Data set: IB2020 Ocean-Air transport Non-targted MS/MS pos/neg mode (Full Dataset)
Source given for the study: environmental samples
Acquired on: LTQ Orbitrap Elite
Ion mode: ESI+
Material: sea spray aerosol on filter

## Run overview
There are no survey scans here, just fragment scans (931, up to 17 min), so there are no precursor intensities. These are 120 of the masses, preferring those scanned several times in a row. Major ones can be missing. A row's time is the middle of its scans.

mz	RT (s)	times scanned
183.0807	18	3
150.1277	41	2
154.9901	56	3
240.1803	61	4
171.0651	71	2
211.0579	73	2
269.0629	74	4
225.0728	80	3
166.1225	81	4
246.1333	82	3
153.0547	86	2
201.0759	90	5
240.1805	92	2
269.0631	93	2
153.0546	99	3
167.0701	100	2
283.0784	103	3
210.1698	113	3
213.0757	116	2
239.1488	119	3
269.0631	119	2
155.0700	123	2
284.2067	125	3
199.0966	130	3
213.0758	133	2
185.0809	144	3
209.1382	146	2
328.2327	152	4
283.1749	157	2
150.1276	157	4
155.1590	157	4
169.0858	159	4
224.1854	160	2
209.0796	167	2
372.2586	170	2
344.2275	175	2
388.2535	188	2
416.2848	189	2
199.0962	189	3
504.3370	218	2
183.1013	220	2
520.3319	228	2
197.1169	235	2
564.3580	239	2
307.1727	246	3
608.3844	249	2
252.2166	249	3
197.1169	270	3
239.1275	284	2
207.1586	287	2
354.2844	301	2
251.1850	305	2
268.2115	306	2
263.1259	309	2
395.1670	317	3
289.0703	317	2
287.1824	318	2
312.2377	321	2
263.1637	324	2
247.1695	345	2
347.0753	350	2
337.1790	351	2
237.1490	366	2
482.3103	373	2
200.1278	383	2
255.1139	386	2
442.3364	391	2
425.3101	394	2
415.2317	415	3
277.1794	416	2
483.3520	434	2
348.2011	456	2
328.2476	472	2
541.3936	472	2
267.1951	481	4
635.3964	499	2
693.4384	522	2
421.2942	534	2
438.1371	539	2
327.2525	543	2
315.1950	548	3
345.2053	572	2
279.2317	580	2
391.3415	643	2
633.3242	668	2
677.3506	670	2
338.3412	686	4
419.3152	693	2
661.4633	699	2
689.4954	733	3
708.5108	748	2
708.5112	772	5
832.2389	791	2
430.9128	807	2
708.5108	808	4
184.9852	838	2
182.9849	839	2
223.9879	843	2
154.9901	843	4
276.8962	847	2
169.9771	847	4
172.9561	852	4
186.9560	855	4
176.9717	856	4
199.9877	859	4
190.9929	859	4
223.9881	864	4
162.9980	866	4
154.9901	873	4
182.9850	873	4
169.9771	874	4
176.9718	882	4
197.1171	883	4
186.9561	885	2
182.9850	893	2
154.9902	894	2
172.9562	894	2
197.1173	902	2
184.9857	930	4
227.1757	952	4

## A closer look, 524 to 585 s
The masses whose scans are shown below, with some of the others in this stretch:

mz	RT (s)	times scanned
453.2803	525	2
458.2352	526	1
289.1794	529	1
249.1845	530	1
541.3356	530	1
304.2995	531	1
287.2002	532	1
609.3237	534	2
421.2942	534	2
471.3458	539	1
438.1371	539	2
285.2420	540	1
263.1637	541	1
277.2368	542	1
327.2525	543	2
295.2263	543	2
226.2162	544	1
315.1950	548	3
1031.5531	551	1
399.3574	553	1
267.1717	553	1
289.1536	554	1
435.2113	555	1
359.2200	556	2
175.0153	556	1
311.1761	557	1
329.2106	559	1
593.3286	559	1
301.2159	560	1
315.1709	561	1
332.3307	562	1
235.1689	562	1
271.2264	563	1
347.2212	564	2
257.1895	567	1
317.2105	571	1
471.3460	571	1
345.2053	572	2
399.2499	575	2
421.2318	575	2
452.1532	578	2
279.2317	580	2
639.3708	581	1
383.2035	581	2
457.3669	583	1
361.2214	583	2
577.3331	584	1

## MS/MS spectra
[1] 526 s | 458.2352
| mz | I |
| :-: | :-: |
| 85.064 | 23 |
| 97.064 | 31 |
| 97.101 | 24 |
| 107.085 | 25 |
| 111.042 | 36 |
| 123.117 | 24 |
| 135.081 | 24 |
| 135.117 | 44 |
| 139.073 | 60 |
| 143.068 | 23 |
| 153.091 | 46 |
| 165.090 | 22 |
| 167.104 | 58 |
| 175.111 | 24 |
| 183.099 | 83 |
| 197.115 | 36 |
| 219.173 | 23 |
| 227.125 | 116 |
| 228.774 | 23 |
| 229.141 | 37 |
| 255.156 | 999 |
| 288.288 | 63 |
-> Ion formula probably C20H37NNaO9+.
Fragment ions:
  m/z 255.156 C12H24NaO4+
  m/z 227.125 C10H20NaO4+
  m/z 183.099 C8H16NaO3+
  m/z 167.104 C8H16NaO2+
  m/z 153.091 C9H13O2+
  m/z 139.073 C6H12NaO2+
  m/z 135.117 C10H15+

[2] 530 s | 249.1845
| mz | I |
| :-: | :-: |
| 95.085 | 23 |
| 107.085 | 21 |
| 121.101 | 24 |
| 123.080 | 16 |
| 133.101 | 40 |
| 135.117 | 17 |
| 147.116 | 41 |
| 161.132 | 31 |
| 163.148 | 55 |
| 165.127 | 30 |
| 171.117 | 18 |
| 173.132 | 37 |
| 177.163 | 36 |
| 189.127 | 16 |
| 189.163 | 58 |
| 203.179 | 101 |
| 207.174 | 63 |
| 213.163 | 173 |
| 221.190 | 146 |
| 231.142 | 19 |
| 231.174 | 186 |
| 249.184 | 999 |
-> C16H25O2+; most likely C16H24O2 as [M+H]+. No structure assigned.
Fragment ions:
  m/z 249.184 C16H25O2+ precursor
  m/z 231.174 C16H23O+ (loss of H2O)
  m/z 221.190 C15H25O+ (loss of CO)
  m/z 213.163 C16H21+ (loss of 2 H2O)
  m/z 207.174 C14H23O+ (loss of C2H2O)
  m/z 203.179 C15H23+ (loss of CH2O2)
  m/z 189.163 C14H21+ (loss of C2H4O2)
  m/z 189.127 C13H17O+ (loss of C3H8O)
  m/z 177.163 C13H21+ (loss of C3H4O2)
  m/z 173.132 C13H17+ (loss of C3H8O2)
  m/z 171.117 C13H15+
  m/z 165.127 C11H17O+ (loss of C5H8O)
  m/z 163.148 C12H19+ (loss of C4H6O2)
  m/z 161.132 C12H17+ (loss of C4H8O2)
  m/z 147.116 C11H15+
  m/z 135.117 C10H15+
  m/z 133.101 C10H13+
  m/z 123.080 C8H11O+
  m/z 121.101 C9H13+
  m/z 107.085 C8H11+
  m/z 95.085 C7H11+

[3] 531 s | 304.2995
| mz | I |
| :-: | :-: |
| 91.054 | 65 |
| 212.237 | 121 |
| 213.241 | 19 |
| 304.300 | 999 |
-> [M]+ of C21H38N: Benzododecinium, CCCCCCCCCCCC[N+](C)(C)Cc1ccccc1, or an isomer much like it. Class: Benzene and substituted derivatives.
Fragment ions:
  m/z 304.300 C21H38N+ precursor
  m/z 212.237 C14H30N+ (loss of C7H8)
  m/z 91.054 C7H7+

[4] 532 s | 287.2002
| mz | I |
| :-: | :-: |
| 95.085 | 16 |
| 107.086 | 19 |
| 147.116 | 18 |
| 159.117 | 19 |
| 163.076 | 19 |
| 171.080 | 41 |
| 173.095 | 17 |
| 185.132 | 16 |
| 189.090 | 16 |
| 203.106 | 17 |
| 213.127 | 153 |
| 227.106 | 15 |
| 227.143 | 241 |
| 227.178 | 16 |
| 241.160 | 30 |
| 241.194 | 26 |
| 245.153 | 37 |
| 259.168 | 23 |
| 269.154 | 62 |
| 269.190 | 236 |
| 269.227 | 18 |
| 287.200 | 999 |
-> The ion is C19H27O2+.
Fragment ions:
  m/z 287.200 C19H27O2+ precursor
  m/z 269.190 C19H25O+ (loss of H2O)
  m/z 259.168 C17H23O2+ (loss of C2H4)
  m/z 245.153 C16H21O2+ (loss of C3H6)
  m/z 241.194 C18H25+ (loss of CH2O2)
  m/z 227.143 C16H19O+ (loss of C3H8O)
  m/z 213.127 C15H17O+ (loss of C4H10O)
  m/z 203.106 C13H15O2+ (loss of C6H12)
  m/z 189.090 C12H13O2+ (loss of C7H14)
  m/z 185.132 C14H17+
  m/z 173.095 C12H13O+
  m/z 171.080 C12H11O+
  m/z 163.076 C10H11O2+
  m/z 159.117 C12H15+
  m/z 147.116 C11H15+
  m/z 107.086 C8H11+
  m/z 95.085 C7H11+

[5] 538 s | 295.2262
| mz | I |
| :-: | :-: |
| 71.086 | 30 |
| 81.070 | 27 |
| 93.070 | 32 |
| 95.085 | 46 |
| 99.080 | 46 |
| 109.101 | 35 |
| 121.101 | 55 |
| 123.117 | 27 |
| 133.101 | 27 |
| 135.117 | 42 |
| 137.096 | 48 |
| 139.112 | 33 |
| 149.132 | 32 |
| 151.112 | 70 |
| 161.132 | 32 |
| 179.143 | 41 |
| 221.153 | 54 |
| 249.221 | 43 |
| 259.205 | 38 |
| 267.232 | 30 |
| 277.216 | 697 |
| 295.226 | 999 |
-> C18H31O3+; most likely C18H30O3 as [M+H]+. No structure assigned.
Fragment ions:
  m/z 295.226 C18H31O3+ precursor
  m/z 277.216 C18H29O2+ (loss of H2O)
  m/z 267.232 C17H31O2+ (loss of CO)
  m/z 259.205 C18H27O+ (loss of 2 H2O)
  m/z 249.221 C17H29O+ (loss of CH2O2)
  m/z 221.153 C14H21O2+ (loss of C4H10O)
  m/z 179.143 C12H19O+
  m/z 161.132 C12H17+
  m/z 151.112 C10H15O+
  m/z 149.132 C11H17+
  m/z 139.112 C9H15O+
  m/z 137.096 C9H13O+
  m/z 135.117 C10H15+
  m/z 121.101 C9H13+
  m/z 109.101 C8H13+
  m/z 99.080 C6H11O+
  m/z 95.085 C7H11+
  m/z 93.070 C7H9+
  m/z 71.086 C5H11+

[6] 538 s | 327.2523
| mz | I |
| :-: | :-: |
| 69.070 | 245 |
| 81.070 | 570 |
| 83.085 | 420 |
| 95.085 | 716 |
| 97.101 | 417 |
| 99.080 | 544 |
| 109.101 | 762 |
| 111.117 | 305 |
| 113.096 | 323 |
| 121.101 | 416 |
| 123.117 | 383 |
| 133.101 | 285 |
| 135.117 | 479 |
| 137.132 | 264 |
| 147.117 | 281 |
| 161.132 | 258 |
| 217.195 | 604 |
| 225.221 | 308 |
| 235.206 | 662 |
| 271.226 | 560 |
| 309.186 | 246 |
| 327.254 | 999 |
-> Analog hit: MG 18:1 | [M+H]+ | delta -30.0470 | -C2H6. That gives C19H34O4 ([M+H]+). The formula is firmer than the structure.
Fragment ions:
  m/z 327.254 C19H35O4+ precursor
  m/z 235.206 C16H27O+ (loss of C3H8O3)
  m/z 217.195 C16H25+
  m/z 161.132 C12H17+
  m/z 147.117 C11H15+
  m/z 137.132 C10H17+
  m/z 135.117 C10H15+
  m/z 133.101 C10H13+
  m/z 123.117 C9H15+
  m/z 121.101 C9H13+
  m/z 111.117 C8H15+
  m/z 109.101 C8H13+
  m/z 99.080 C6H11O+
  m/z 97.101 C7H13+
  m/z 95.085 C7H11+
  m/z 83.085 C6H11+
  m/z 81.070 C6H9+
  m/z 69.070 C5H9+

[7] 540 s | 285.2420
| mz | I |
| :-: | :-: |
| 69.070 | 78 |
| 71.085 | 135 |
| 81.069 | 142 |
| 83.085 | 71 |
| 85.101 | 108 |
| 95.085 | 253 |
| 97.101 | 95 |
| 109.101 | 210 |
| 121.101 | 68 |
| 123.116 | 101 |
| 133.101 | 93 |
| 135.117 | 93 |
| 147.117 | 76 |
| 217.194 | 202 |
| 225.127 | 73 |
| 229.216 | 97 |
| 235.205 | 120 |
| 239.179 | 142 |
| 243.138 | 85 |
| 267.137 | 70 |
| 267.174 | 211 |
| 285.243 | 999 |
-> The ion is C17H33O3+.
Fragment ions:
  m/z 285.243 C17H33O3+ precursor
  m/z 235.205 C16H27O+
  m/z 229.216 C14H29O2+ (loss of C3H4O)
  m/z 217.194 C16H25+
  m/z 147.117 C11H15+
  m/z 135.117 C10H15+
  m/z 133.101 C10H13+
  m/z 123.116 C9H15+
  m/z 121.101 C9H13+
  m/z 109.101 C8H13+
  m/z 97.101 C7H13+
  m/z 95.085 C7H11+
  m/z 85.101 C6H13+
  m/z 83.085 C6H11+
  m/z 81.069 C6H9+
  m/z 71.085 C5H11+
  m/z 69.070 C5H9+

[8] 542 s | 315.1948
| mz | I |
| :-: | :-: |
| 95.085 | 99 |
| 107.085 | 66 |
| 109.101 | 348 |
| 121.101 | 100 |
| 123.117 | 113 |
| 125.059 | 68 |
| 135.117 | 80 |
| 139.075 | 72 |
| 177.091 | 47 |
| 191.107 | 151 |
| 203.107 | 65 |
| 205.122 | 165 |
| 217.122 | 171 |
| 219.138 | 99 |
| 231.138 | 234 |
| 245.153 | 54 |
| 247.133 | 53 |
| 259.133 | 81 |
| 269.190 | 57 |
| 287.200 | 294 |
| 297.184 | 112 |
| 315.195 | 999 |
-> The ion is C20H27O3+.
Fragment ions:
  m/z 315.195 C20H27O3+ precursor
  m/z 297.184 C20H25O2+ (loss of H2O)
  m/z 287.200 C19H27O2+ (loss of CO)
  m/z 269.190 C19H25O+ (loss of CH2O2)
  m/z 259.133 C16H19O3+ (loss of C4H8)
  m/z 247.133 C15H19O3+ (loss of C5H8)
  m/z 245.153 C16H21O2+ (loss of C4H6O)
  m/z 231.138 C15H19O2+ (loss of C5H8O)
  m/z 219.138 C14H19O2+ (loss of C6H8O)
  m/z 217.122 C14H17O2+ (loss of C6H10O)
  m/z 205.122 C13H17O2+
  m/z 203.107 C13H15O2+
  m/z 191.107 C12H15O2+
  m/z 177.091 C11H13O2+
  m/z 139.075 C8H11O2+
  m/z 135.117 C10H15+
  m/z 125.059 C7H9O2+
  m/z 123.117 C9H15+
  m/z 121.101 C9H13+
  m/z 109.101 C8H13+
  m/z 107.085 C8H11+
  m/z 95.085 C7H11+

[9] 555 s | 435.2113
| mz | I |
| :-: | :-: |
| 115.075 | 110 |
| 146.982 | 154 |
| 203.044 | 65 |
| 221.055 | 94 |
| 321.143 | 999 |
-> C18H37NaO8P+; most likely C18H37O8P as [M+Na]+. No structure assigned.
Chance of each structure for C18H37O8P [M+Na]+:
  bis(2-butoxyethyl) 2-(4-oxobutoxy)ethyl phosphate, CCCCOCCOP(=O)(OCCOCCCC)OCCOCCCC=O: 0.11
  CCCCOCCOP(=O)(OCCOCCCC)OCCOC(=O)CCC (in silico): 0.08
  CCCCOCCOP(=O)(OCCOCCCC)OCCOC(=O)C(C)C (in silico): 0.03
  none of these: 0.78
Fragment ions:
  m/z 321.143 C12H27NaO6P+
  m/z 221.055 C6H15NaO5P+
  m/z 203.044 C6H13NaO4P+
  m/z 146.982 C2H5NaO4P+
  m/z 115.075 C6H11O2+

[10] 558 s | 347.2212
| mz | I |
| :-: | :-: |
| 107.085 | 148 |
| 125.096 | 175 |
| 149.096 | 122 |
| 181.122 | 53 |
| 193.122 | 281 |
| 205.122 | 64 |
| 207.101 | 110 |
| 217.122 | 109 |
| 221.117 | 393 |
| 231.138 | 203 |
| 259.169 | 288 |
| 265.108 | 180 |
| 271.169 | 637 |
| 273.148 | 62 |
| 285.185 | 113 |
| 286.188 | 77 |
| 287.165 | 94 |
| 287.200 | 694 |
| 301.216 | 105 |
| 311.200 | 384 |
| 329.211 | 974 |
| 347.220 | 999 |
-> The ion is C21H31O4+.
Fragment ions:
  m/z 347.220 C21H31O4+ precursor
  m/z 329.211 C21H29O3+ (loss of H2O)
  m/z 311.200 C21H27O2+ (loss of 2 H2O)
  m/z 301.216 C20H29O2+ (loss of CH2O2)
  m/z 287.200 C19H27O2+ (loss of C2H4O2)
  m/z 285.185 C19H25O2+ (loss of C2H6O2)
  m/z 273.148 C17H21O3+ (loss of C4H10O)
  m/z 271.169 C18H23O2+ (loss of C3H8O2)
  m/z 259.169 C17H23O2+ (loss of C4H8O2)
  m/z 231.138 C15H19O2+
  m/z 221.117 C13H17O3+
  m/z 217.122 C14H17O2+
  m/z 207.101 C12H15O3+
  m/z 205.122 C13H17O2+
  m/z 193.122 C12H17O2+
  m/z 181.122 C11H17O2+
  m/z 149.096 C10H13O+
  m/z 125.096 C8H13O+
  m/z 107.085 C8H11+

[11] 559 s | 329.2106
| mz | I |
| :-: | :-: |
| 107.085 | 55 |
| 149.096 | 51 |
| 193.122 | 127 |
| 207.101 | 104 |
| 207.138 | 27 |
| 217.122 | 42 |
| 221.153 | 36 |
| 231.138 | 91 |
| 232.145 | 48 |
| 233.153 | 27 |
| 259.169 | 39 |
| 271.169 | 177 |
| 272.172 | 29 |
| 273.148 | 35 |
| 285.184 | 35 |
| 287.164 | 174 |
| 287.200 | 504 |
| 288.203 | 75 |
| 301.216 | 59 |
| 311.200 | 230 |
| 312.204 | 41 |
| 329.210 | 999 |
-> The ion is C21H29O3+.
Fragment ions:
  m/z 329.210 C21H29O3+ precursor
  m/z 311.200 C21H27O2+ (loss of H2O)
  m/z 301.216 C20H29O2+ (loss of CO)
  m/z 287.200 C19H27O2+ (loss of C2H2O)
  m/z 287.164 C18H23O3+ (loss of C3H6)
  m/z 285.184 C19H25O2+ (loss of C2H4O)
  m/z 273.148 C17H21O3+ (loss of C4H8)
  m/z 271.169 C18H23O2+ (loss of C3H6O)
  m/z 259.169 C17H23O2+ (loss of C4H6O)
  m/z 233.153 C15H21O2+ (loss of C6H8O)
  m/z 231.138 C15H19O2+ (loss of C6H10O)
  m/z 221.153 C14H21O2+
  m/z 217.122 C14H17O2+
  m/z 207.138 C13H19O2+
  m/z 207.101 C12H15O3+
  m/z 193.122 C12H17O2+
  m/z 149.096 C10H13O+
  m/z 107.085 C8H11+

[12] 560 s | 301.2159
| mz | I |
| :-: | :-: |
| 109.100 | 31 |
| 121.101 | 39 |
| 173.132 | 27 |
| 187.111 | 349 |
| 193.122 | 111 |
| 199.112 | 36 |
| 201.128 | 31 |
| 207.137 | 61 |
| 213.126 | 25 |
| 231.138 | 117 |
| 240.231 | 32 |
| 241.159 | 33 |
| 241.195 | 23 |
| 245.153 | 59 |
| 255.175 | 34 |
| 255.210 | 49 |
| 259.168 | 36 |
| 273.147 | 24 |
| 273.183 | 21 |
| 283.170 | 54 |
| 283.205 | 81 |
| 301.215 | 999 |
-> The ion is C20H29O2+.
Fragment ions:
  m/z 301.215 C20H29O2+ precursor
  m/z 283.205 C20H27O+ (loss of H2O)
  m/z 259.168 C17H23O2+ (loss of C3H6)
  m/z 255.210 C19H27+ (loss of CH2O2)
  m/z 255.175 C18H23O+ (loss of C2H6O)
  m/z 245.153 C16H21O2+ (loss of C4H8)
  m/z 241.195 C18H25+ (loss of C2H4O2)
  m/z 241.159 C17H21O+ (loss of C3H8O)
  m/z 231.138 C15H19O2+ (loss of C5H10)
  m/z 213.126 C15H17O+ (loss of C5H12O)
  m/z 207.137 C13H19O2+ (loss of C7H10)
  m/z 201.128 C14H17O+
  m/z 199.112 C14H15O+
  m/z 193.122 C12H17O2+
  m/z 187.111 C13H15O+
  m/z 173.132 C13H17+
  m/z 121.101 C9H13+
  m/z 109.100 C8H13+

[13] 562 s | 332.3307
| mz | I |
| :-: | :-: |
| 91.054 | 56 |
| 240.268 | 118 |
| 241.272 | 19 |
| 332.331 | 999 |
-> [M]+ of C23H42N: Benzyl-dimethyl-tetradecylammonium, CCCCCCCCCCCCCC[N+](C)(C)Cc1ccccc1, or an isomer much like it. Class: Benzene and substituted derivatives.
Fragment ions:
  m/z 332.331 C23H42N+ precursor
  m/z 240.268 C16H34N+ (loss of C7H8)
  m/z 91.054 C7H7+

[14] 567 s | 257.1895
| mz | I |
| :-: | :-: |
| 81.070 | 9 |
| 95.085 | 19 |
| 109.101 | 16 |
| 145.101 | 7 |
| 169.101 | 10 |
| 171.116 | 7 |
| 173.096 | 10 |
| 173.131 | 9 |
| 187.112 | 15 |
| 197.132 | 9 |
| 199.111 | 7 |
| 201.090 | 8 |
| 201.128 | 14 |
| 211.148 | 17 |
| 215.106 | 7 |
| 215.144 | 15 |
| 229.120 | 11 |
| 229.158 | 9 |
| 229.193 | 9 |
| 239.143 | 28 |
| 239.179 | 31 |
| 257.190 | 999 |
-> The ion is C18H25O+.
Fragment ions:
  m/z 257.190 C18H25O+ precursor
  m/z 239.179 C18H23+ (loss of H2O)
  m/z 229.158 C16H21O+ (loss of C2H4)
  m/z 211.148 C16H19+ (loss of C2H6O)
  m/z 201.128 C14H17O+ (loss of C4H8)
  m/z 199.111 C14H15O+ (loss of C4H10)
  m/z 197.132 C15H17+ (loss of C3H8O)
  m/z 187.112 C13H15O+ (loss of C5H10)
  m/z 173.131 C13H17+ (loss of C5H8O)
  m/z 173.096 C12H13O+ (loss of C6H12)
  m/z 171.116 C13H15+ (loss of C5H10O)
  m/z 169.101 C13H13+ (loss of C5H12O)
  m/z 145.101 C11H13+
  m/z 109.101 C8H13+
  m/z 95.085 C7H11+
  m/z 81.070 C6H9+

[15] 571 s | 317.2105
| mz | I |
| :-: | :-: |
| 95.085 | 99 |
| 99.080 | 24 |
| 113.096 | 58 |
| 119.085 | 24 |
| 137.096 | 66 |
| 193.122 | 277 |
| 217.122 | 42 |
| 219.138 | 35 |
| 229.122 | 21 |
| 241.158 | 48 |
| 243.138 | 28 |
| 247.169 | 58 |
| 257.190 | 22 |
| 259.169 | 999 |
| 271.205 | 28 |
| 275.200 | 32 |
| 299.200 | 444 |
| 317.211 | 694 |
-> The ion is C20H29O3+.
Fragment ions:
  m/z 317.211 C20H29O3+ precursor
  m/z 299.200 C20H27O2+ (loss of H2O)
  m/z 259.169 C17H23O2+ (loss of C3H6O)
  m/z 247.169 C16H23O2+ (loss of C4H6O)
  m/z 241.158 C17H21O+ (loss of C3H8O2)
  m/z 217.122 C14H17O2+
  m/z 193.122 C12H17O2+
  m/z 137.096 C9H13O+
  m/z 113.096 C7H13O+
  m/z 95.085 C7H11+

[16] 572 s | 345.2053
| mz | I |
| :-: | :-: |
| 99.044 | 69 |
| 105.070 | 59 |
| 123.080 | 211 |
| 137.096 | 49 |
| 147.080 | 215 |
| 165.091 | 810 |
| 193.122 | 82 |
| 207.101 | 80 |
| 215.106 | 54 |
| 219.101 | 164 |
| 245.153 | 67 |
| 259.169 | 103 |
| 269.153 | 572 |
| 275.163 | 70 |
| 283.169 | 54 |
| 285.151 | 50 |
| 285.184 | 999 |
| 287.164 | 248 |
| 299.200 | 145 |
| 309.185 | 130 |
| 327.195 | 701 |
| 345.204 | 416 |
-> The ion is C21H29O4+.
Fragment ions:
  m/z 345.204 C21H29O4+ precursor
  m/z 327.195 C21H27O3+ (loss of H2O)
  m/z 309.185 C21H25O2+ (loss of 2 H2O)
  m/z 299.200 C20H27O2+ (loss of CH2O2)
  m/z 287.164 C18H23O3+ (loss of C3H6O)
  m/z 285.184 C19H25O2+ (loss of C2H4O2)
  m/z 283.169 C19H23O2+ (loss of C2H6O2)
  m/z 275.163 C17H23O3+ (loss of C4H6O)
  m/z 269.153 C18H21O2+ (loss of C3H8O2)
  m/z 259.169 C17H23O2+ (loss of C4H6O2)
  m/z 245.153 C16H21O2+
  m/z 219.101 C13H15O3+
  m/z 215.106 C14H15O2+
  m/z 207.101 C12H15O3+
  m/z 193.122 C12H17O2+
  m/z 165.091 C10H13O2+
  m/z 147.080 C10H11O+
  m/z 137.096 C9H13O+
  m/z 123.080 C8H11O+
  m/z 105.070 C8H9+
  m/z 99.044 C5H7O2+

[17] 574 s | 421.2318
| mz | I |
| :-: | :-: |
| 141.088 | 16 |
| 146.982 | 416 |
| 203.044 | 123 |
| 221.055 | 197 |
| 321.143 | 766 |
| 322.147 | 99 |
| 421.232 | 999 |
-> C18H39NaO7P+; most likely C18H39O7P as [M+Na]+. No structure assigned.
Chance of each structure for C18H39O7P [M+Na]+:
  Tri(butoxyethyl)phosphate, CCCCOCCOP(=O)(OCCOCCCC)OCCOCCCC: 0.17
  none of these: 0.83
Fragment ions:
  m/z 421.232 C18H39NaO7P+ precursor
  m/z 321.143 C12H27NaO6P+
  m/z 221.055 C6H15NaO5P+
  m/z 203.044 C6H13NaO4P+
  m/z 146.982 C2H5NaO4P+

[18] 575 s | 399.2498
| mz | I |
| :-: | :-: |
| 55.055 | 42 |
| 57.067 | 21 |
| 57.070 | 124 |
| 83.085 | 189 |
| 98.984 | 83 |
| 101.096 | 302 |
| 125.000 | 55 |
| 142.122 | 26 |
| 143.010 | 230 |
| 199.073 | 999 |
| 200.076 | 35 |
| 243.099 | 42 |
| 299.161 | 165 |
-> Appears at about the same time as scan 17, and the two masses fit one molecule, C18H39O7P, as [M+Na]+ there and [M+H]+ here. Level 2: Tri(butoxyethyl)phosphate | C18H39O7P | [M+H]+ | CCCCOCCOP(=O)(OCCOCCCC)OCCOCCCC.
Fragment ions:
  m/z 299.161 C12H28O6P+
  m/z 243.099 C8H20O6P+
  m/z 199.073 C6H16O5P+
  m/z 143.010 C2H8O5P+
  m/z 125.000 C2H6O4P+
  m/z 101.096 C6H13O+
  m/z 98.984 H4O4P+
  m/z 83.085 C6H11+
  m/z 57.070 C4H9+

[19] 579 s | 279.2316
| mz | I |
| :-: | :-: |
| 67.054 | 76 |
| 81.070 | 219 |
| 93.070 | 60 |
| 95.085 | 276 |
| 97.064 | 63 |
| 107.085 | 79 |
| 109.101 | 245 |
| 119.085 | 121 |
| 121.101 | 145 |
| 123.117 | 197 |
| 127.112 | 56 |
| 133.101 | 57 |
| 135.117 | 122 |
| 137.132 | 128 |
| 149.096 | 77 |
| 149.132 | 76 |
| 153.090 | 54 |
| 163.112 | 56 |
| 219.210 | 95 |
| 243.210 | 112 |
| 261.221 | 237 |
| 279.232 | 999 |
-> The ion is C18H31O2+.
Fragment ions:
  m/z 279.232 C18H31O2+ precursor
  m/z 261.221 C18H29O+ (loss of H2O)
  m/z 243.210 C18H27+ (loss of 2 H2O)
  m/z 219.210 C16H27+ (loss of C2H4O2)
  m/z 163.112 C11H15O+
  m/z 153.090 C9H13O2+
  m/z 149.132 C11H17+
  m/z 149.096 C10H13O+
  m/z 137.132 C10H17+
  m/z 135.117 C10H15+
  m/z 133.101 C10H13+
  m/z 127.112 C8H15O+
  m/z 123.117 C9H15+
  m/z 121.101 C9H13+
  m/z 119.085 C9H11+
  m/z 109.101 C8H13+
  m/z 107.085 C8H11+
  m/z 97.064 C6H9O+
  m/z 95.085 C7H11+
  m/z 93.070 C7H9+
  m/z 81.070 C6H9+
  m/z 67.054 C5H7+

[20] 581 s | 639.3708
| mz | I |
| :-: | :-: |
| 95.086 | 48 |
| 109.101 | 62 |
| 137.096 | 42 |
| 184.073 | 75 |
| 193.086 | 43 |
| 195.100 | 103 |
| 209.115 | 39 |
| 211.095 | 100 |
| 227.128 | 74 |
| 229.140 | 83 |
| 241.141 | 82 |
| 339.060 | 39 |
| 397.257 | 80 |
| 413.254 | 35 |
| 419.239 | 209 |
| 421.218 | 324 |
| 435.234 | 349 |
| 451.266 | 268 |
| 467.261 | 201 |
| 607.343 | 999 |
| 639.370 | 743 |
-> C32H56NaO11+; most likely C32H56O11 as [M+Na]+. No structure assigned.
Fragment ions:
  m/z 639.370 C32H56NaO11+ precursor
  m/z 607.343 C31H52NaO10+ (loss of CH4O)
  m/z 467.261 C23H40NaO8+
  m/z 451.266 C23H40NaO7+
  m/z 435.234 C22H36NaO7+
  m/z 421.218 C21H34NaO7+
  m/z 419.239 C22H36NaO6+
  m/z 397.257 C22H37O6+
  m/z 241.141 C11H22NaO4+
  m/z 229.140 C10H22NaO4+
  m/z 227.128 C12H19O4+
  m/z 211.095 C9H16NaO4+
  m/z 193.086 C11H13O3+
  m/z 137.096 C9H13O+
  m/z 109.101 C8H13+
  m/z 95.086 C7H11+

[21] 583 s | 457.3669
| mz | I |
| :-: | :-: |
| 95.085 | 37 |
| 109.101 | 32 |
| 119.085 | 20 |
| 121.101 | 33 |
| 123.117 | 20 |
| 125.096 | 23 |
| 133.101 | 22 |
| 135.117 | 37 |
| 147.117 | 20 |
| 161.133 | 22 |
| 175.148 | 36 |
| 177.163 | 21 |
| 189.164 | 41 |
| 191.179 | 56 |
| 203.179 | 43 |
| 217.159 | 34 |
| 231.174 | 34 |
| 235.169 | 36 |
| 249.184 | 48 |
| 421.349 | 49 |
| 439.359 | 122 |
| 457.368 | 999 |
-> The ion is C30H49O3+.
Fragment ions:
  m/z 457.368 C30H49O3+ precursor
  m/z 249.184 C16H25O2+
  m/z 235.169 C15H23O2+
  m/z 231.174 C16H23O+
  m/z 217.159 C15H21O+
  m/z 203.179 C15H23+
  m/z 191.179 C14H23+
  m/z 189.164 C14H21+
  m/z 177.163 C13H21+
  m/z 175.148 C13H19+
  m/z 161.133 C12H17+
  m/z 147.117 C11H15+
  m/z 135.117 C10H15+
  m/z 133.101 C10H13+
  m/z 125.096 C8H13O+
  m/z 123.117 C9H15+
  m/z 121.101 C9H13+
  m/z 119.085 C9H11+
  m/z 109.101 C8H13+
  m/z 95.085 C7H11+

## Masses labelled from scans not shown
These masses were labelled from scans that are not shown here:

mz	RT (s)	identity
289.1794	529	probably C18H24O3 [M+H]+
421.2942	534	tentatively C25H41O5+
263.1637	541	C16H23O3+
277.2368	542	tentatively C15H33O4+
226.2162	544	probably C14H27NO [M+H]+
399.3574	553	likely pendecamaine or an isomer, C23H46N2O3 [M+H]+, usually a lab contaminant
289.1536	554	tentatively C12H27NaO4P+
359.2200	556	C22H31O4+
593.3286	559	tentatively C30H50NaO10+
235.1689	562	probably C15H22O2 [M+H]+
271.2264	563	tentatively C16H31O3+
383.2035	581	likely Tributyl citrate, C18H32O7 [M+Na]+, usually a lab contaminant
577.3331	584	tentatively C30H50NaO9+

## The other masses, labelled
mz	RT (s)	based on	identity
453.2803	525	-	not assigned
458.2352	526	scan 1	tentatively C20H37NNaO9+
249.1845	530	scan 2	probably C16H24O2 [M+H]+
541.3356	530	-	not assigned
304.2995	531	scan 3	Benzododecinium or an isomer, C21H38N [M]+, usually a lab contaminant
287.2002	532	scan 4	C19H27O2+
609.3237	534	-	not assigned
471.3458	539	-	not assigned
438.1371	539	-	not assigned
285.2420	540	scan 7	C17H33O3+
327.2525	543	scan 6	probably C19H34O4 [M+H]+
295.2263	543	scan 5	probably C18H30O3 [M+H]+
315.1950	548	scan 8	C20H27O3+
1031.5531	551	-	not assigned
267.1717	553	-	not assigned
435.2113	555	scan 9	probably C18H37O8P [M+Na]+
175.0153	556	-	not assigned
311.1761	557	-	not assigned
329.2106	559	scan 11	C21H29O3+
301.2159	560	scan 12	C20H29O2+
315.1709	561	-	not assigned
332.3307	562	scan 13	Benzyl-dimethyl-tetradecylammonium or an isomer, C23H42N [M]+, usually a lab contaminant
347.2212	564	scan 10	C21H31O4+
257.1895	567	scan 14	C18H25O+
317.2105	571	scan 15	C20H29O3+
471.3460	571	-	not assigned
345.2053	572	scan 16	C21H29O4+
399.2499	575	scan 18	putatively Tri(butoxyethyl)phosphate, C18H39O7P [M+H]+, usually a lab contaminant
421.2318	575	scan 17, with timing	probably [M+Na]+ of the molecule that gives 399.2499 (putatively Tri(butoxyethyl)phosphate), usually a lab contaminant
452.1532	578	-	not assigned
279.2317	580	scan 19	C18H31O2+
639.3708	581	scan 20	probably C32H56O11 [M+Na]+
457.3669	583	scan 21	C30H49O3+
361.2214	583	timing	probably [M+H]+ of the molecule that gives 383.2035 (likely Tributyl citrate), usually a lab contaminant

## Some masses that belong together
- At 575 s, 2 masses probably come from one molecule, putatively Tri(butoxyethyl)phosphate (C18H39O7P), usually a lab contaminant: 399.2499 [M+H]+ and 421.2318 [M+Na]+.
- At 581 s, 2 masses probably come from one molecule, likely Tributyl citrate (C18H32O7), usually a lab contaminant: 383.2035 [M+Na]+ and 361.2214 [M+H]+.